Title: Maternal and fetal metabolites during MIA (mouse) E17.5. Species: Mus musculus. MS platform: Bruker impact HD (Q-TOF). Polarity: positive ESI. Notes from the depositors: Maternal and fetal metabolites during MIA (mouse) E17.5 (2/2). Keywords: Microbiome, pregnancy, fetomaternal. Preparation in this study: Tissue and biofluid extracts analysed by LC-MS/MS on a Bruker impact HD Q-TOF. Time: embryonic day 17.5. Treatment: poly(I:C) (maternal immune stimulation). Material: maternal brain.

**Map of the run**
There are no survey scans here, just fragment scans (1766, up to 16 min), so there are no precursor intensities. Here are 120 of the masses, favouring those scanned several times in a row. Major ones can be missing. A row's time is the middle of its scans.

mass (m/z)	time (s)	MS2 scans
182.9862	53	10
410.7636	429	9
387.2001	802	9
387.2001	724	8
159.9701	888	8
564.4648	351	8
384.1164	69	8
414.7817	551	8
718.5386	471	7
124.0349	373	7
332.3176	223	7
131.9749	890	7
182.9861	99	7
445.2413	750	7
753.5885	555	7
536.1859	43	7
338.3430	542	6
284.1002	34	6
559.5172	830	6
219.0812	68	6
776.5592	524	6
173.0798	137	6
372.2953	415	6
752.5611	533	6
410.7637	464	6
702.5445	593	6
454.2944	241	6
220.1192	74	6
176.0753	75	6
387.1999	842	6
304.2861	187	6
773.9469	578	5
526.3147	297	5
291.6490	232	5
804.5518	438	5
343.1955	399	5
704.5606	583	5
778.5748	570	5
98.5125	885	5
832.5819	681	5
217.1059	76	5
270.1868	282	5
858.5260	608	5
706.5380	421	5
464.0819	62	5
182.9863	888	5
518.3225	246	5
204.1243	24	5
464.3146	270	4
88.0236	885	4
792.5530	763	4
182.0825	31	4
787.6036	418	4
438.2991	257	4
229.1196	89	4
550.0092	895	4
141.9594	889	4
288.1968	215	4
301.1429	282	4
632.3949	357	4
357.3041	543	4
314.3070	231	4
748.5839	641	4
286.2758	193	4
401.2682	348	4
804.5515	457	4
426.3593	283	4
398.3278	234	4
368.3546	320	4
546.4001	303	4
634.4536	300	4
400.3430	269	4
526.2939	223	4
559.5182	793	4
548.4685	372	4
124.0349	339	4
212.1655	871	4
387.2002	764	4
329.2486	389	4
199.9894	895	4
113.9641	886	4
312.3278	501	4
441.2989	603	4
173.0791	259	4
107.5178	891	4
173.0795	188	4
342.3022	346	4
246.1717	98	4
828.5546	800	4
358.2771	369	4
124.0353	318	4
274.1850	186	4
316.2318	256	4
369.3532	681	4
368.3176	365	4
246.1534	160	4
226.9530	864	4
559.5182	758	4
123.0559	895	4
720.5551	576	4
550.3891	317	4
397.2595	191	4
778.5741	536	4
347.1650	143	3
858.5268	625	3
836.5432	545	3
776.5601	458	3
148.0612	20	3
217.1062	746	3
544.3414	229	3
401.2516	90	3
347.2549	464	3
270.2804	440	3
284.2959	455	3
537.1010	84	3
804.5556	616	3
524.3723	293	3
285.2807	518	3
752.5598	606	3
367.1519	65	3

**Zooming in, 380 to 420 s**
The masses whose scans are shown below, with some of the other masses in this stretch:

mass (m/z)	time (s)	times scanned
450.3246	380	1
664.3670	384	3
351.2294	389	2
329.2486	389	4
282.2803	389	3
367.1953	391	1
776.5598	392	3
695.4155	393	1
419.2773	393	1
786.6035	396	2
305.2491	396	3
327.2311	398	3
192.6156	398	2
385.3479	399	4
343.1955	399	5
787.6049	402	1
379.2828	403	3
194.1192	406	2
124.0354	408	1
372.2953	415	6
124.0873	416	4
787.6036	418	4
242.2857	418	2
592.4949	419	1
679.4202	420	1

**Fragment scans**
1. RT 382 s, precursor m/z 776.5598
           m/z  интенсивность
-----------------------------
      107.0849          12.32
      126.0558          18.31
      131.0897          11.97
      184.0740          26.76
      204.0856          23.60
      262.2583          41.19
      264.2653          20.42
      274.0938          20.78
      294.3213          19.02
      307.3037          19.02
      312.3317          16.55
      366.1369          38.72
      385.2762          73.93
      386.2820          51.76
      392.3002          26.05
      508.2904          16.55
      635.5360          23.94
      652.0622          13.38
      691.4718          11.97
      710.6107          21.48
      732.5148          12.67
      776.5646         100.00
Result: Composition C45H79NO7P+; not identified further.

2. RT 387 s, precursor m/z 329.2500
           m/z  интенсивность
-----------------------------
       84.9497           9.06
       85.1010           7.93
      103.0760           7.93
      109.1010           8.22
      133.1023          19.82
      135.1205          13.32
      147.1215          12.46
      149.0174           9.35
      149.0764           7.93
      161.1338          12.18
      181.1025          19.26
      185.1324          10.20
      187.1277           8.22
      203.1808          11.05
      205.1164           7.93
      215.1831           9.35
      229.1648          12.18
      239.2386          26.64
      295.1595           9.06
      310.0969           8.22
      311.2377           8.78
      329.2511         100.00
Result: Candidate ion formulas, none certain: C22H33O2+ 0.65. The first would be C22H32O2 as [M+H]+. Under C22H33O2+: fragments: 311.2377 C22H31O+, 203.1808 C15H23+, 185.1324 C14H17+, 161.1338 C12H17+, 133.1023 C10H13+, 109.1010 C8H13+, 103.0760 C5H11O2+, 85.1010 C6H13+.

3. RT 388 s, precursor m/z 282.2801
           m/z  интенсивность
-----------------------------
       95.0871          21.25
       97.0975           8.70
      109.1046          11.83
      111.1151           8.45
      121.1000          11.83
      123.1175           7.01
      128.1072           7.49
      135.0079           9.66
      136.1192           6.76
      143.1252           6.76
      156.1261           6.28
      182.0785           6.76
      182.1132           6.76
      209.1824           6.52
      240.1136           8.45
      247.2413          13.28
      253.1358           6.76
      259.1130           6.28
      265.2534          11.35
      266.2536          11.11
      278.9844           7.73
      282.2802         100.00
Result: Ion formula probably C18H36NO+.

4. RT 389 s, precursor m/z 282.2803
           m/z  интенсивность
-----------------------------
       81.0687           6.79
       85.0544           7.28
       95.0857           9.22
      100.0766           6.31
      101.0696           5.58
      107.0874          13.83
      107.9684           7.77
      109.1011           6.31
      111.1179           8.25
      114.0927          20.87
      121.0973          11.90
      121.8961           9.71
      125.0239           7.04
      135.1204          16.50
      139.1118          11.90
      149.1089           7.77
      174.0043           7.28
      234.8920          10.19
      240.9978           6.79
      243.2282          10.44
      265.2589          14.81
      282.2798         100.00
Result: Composition C18H36NO+; not identified further.

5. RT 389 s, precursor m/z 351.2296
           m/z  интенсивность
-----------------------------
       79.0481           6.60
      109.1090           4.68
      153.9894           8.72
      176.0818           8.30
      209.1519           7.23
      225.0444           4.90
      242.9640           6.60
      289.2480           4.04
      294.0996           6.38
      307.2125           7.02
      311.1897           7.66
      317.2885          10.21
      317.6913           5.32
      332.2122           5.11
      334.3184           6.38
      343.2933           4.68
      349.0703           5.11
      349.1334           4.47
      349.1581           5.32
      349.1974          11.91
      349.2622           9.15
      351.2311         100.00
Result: Composition C22H32NaO2+; not identified further. Another ion of the same compound would help confirm this.

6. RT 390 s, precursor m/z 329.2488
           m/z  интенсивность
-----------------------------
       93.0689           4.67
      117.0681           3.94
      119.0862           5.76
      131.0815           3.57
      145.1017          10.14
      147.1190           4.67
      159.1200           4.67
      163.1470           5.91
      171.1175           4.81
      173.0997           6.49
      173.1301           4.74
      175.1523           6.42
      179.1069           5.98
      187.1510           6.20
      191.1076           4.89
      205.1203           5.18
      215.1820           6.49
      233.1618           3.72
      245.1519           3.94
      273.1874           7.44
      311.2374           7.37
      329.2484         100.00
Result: Ion formula probably C22H33O2+. A better scan would help confirm this.

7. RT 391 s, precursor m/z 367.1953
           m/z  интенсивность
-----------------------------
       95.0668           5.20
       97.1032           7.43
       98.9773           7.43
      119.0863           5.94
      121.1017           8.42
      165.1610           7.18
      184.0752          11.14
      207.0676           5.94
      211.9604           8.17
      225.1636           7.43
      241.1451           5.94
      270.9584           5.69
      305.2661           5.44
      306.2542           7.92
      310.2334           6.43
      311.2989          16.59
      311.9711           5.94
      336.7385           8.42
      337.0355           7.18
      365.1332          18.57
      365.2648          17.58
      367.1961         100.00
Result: Low-mass fragments fit 121.1017 C9H13+, 119.0863 C9H11+.

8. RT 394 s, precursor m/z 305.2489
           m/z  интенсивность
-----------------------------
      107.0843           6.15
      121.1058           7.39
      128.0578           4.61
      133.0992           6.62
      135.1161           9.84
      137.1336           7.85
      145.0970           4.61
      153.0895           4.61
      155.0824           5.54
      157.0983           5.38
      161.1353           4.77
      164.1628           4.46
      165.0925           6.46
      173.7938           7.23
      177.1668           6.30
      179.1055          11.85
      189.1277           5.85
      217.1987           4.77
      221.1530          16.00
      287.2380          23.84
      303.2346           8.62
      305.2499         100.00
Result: Composition C20H33O2+; not identified further.

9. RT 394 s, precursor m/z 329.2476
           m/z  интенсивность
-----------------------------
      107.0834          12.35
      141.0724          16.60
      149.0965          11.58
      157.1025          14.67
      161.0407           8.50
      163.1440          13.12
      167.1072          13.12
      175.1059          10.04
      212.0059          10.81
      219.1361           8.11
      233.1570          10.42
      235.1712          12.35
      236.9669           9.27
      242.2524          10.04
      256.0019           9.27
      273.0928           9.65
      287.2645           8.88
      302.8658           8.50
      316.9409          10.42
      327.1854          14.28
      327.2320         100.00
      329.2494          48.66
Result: Ion formula probably C22H33O2+.

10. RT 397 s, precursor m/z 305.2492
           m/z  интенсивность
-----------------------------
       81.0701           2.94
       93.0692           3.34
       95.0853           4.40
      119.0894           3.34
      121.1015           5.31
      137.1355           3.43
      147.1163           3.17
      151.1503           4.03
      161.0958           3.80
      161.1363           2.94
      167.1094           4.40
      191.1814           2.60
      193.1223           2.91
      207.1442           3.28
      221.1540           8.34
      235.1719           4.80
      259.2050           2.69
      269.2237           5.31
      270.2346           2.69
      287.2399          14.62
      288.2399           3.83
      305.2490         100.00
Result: Composition C20H33O2+; not identified further.

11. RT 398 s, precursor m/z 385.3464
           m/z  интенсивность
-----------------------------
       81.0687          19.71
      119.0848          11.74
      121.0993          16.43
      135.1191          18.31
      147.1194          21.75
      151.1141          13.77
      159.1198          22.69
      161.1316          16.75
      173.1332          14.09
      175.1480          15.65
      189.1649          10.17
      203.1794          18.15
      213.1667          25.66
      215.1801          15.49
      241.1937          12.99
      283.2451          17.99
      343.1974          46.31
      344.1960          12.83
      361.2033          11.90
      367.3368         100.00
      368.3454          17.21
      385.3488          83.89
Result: Composition C27H45O+; not identified further.

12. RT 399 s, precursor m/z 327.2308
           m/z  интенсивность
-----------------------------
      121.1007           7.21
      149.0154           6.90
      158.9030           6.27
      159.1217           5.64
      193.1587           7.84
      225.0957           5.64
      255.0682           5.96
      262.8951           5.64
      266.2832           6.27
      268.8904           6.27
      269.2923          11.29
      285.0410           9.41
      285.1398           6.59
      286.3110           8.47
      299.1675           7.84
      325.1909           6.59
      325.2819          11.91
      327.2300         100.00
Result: Composition C20H32NaO2+; not identified further. Another ion of the same compound would help confirm this.

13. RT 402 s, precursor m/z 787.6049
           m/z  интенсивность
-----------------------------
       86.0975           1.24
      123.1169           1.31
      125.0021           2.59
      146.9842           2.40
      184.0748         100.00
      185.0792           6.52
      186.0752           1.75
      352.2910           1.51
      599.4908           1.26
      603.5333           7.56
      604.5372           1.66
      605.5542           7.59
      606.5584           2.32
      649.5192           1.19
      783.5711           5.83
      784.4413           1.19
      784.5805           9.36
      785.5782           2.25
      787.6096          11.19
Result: Composition C44H85NO8P+; not identified further. Class: Glycerophospholipids. The selected precursor is its M+1 isotope peak.

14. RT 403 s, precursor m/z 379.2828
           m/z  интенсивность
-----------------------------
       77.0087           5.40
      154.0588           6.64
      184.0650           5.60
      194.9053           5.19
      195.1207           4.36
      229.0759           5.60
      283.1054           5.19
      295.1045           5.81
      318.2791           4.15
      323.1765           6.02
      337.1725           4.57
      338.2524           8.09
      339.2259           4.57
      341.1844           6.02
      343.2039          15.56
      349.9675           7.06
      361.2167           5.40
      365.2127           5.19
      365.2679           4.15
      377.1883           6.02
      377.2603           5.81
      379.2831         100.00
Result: Composition C21H40NaO4+; not identified further. Another ion of the same compound would help confirm this.

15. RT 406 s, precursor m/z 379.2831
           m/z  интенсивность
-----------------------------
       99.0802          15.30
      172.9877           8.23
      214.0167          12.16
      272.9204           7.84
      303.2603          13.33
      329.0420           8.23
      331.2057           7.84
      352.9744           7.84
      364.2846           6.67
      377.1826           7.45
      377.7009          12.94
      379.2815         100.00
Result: Ion formula probably C21H40NaO4+. Another ion of the same compound would help confirm this.

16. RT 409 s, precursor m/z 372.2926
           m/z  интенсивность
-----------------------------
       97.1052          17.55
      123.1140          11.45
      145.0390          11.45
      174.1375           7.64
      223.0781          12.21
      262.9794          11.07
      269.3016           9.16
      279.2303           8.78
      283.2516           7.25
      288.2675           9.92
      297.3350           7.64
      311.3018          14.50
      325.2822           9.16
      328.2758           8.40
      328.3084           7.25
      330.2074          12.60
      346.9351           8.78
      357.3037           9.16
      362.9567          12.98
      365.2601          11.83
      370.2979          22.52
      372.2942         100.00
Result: Ion formula probably C21H42NO2S+. A better scan would help confirm this. Much of the strong signal is not assigned to this ion.

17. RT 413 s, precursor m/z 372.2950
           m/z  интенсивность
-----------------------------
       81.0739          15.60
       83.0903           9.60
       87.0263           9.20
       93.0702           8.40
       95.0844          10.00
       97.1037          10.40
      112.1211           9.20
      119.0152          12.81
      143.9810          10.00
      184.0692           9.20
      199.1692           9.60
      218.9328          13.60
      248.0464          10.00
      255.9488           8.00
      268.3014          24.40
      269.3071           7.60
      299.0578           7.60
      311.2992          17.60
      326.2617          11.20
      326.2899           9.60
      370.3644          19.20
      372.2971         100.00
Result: Mass differences fit CH2O2 to 326.2899. Low-mass fragments fit 93.0702 C7H9+.

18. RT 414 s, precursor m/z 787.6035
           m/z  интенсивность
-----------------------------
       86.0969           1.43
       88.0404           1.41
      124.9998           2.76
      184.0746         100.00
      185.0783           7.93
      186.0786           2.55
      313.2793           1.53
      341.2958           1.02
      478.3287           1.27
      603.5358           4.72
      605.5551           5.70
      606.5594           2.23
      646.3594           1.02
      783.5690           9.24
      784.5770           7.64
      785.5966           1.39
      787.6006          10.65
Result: Composition C44H85NO8P+; not identified further. Class: Glycerophospholipids. The selected precursor is its M+1 isotope peak.

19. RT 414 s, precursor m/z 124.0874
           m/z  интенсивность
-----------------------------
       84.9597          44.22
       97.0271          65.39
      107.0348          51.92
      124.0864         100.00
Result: Ion formula probably C6H10N3+.

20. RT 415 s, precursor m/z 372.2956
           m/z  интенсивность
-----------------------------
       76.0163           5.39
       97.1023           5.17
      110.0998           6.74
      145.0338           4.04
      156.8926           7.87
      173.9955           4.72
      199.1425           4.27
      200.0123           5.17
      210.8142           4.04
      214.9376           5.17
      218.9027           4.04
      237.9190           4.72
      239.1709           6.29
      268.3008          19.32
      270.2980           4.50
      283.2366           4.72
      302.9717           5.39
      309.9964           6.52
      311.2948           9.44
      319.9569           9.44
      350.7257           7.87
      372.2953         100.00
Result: Ion formula probably C21H42NO2S+. A better scan would help confirm this.

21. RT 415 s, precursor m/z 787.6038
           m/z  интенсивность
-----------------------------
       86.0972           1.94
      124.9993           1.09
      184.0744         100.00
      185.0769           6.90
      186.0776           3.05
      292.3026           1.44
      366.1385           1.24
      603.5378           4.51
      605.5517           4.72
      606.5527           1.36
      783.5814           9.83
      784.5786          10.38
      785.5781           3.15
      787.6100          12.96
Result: Ion formula probably C44H85NO8P+. Class: Glycerophospholipids. The selected precursor is its M+1 isotope peak.

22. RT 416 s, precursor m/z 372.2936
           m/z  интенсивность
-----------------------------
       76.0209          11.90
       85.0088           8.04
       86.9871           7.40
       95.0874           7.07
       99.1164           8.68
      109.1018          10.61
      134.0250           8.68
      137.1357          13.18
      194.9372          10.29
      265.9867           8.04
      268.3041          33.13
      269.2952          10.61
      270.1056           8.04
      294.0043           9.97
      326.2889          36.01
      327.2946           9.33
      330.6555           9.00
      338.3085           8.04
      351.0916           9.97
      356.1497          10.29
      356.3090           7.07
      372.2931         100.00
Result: Ion C21H42NO2S+, likely [M+H]+ of C21H41NO2S; structure open.

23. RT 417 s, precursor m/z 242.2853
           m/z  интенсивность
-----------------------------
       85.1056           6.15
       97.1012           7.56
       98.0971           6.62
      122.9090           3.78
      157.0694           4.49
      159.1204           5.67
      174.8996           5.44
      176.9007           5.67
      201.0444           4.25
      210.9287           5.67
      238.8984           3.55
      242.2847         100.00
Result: Ion formula probably C16H36N+.

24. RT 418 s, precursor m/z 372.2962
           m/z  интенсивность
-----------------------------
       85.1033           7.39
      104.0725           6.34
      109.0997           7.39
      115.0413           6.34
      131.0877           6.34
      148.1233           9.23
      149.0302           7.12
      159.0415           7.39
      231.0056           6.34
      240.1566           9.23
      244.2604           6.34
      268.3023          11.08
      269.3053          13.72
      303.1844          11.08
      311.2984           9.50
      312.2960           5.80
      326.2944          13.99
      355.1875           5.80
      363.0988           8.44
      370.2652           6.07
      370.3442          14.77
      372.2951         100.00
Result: Ion formula probably C21H42NO2S+. A better scan would help confirm this.

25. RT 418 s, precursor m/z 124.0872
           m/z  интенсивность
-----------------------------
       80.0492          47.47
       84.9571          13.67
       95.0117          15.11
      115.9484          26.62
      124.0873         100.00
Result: Ion C6H10N3+, likely [M+H]+ of C6H9N3; structure open.

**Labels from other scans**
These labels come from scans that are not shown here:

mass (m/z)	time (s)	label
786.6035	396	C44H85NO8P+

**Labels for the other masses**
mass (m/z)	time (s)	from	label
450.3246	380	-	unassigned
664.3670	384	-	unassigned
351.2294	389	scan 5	probably C22H32NaO2+
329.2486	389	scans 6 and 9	tentatively C22H33O2+
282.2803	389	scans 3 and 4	tentatively C18H36NO+
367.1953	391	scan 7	unassigned
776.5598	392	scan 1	probably C45H79NO7P+
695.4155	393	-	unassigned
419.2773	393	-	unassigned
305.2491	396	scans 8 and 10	probably C20H33O2+
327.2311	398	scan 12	probably C20H32NaO2+
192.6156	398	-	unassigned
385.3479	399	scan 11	probably C27H45O+
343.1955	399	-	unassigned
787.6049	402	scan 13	perhaps an isotope peak of C44H85NO8P+
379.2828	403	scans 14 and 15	probably C21H40NaO4+
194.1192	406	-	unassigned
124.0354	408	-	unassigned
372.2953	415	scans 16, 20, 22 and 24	probably C21H41NO2S [M+H]+
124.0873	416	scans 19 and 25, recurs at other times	probably C6H9N3 [M+H]+ (perhaps background, or a peak's tail)
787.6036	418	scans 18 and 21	perhaps an isotope peak of C44H85NO8P+
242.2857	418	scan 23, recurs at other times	tentatively C16H36N+ (perhaps background, or a peak's tail)
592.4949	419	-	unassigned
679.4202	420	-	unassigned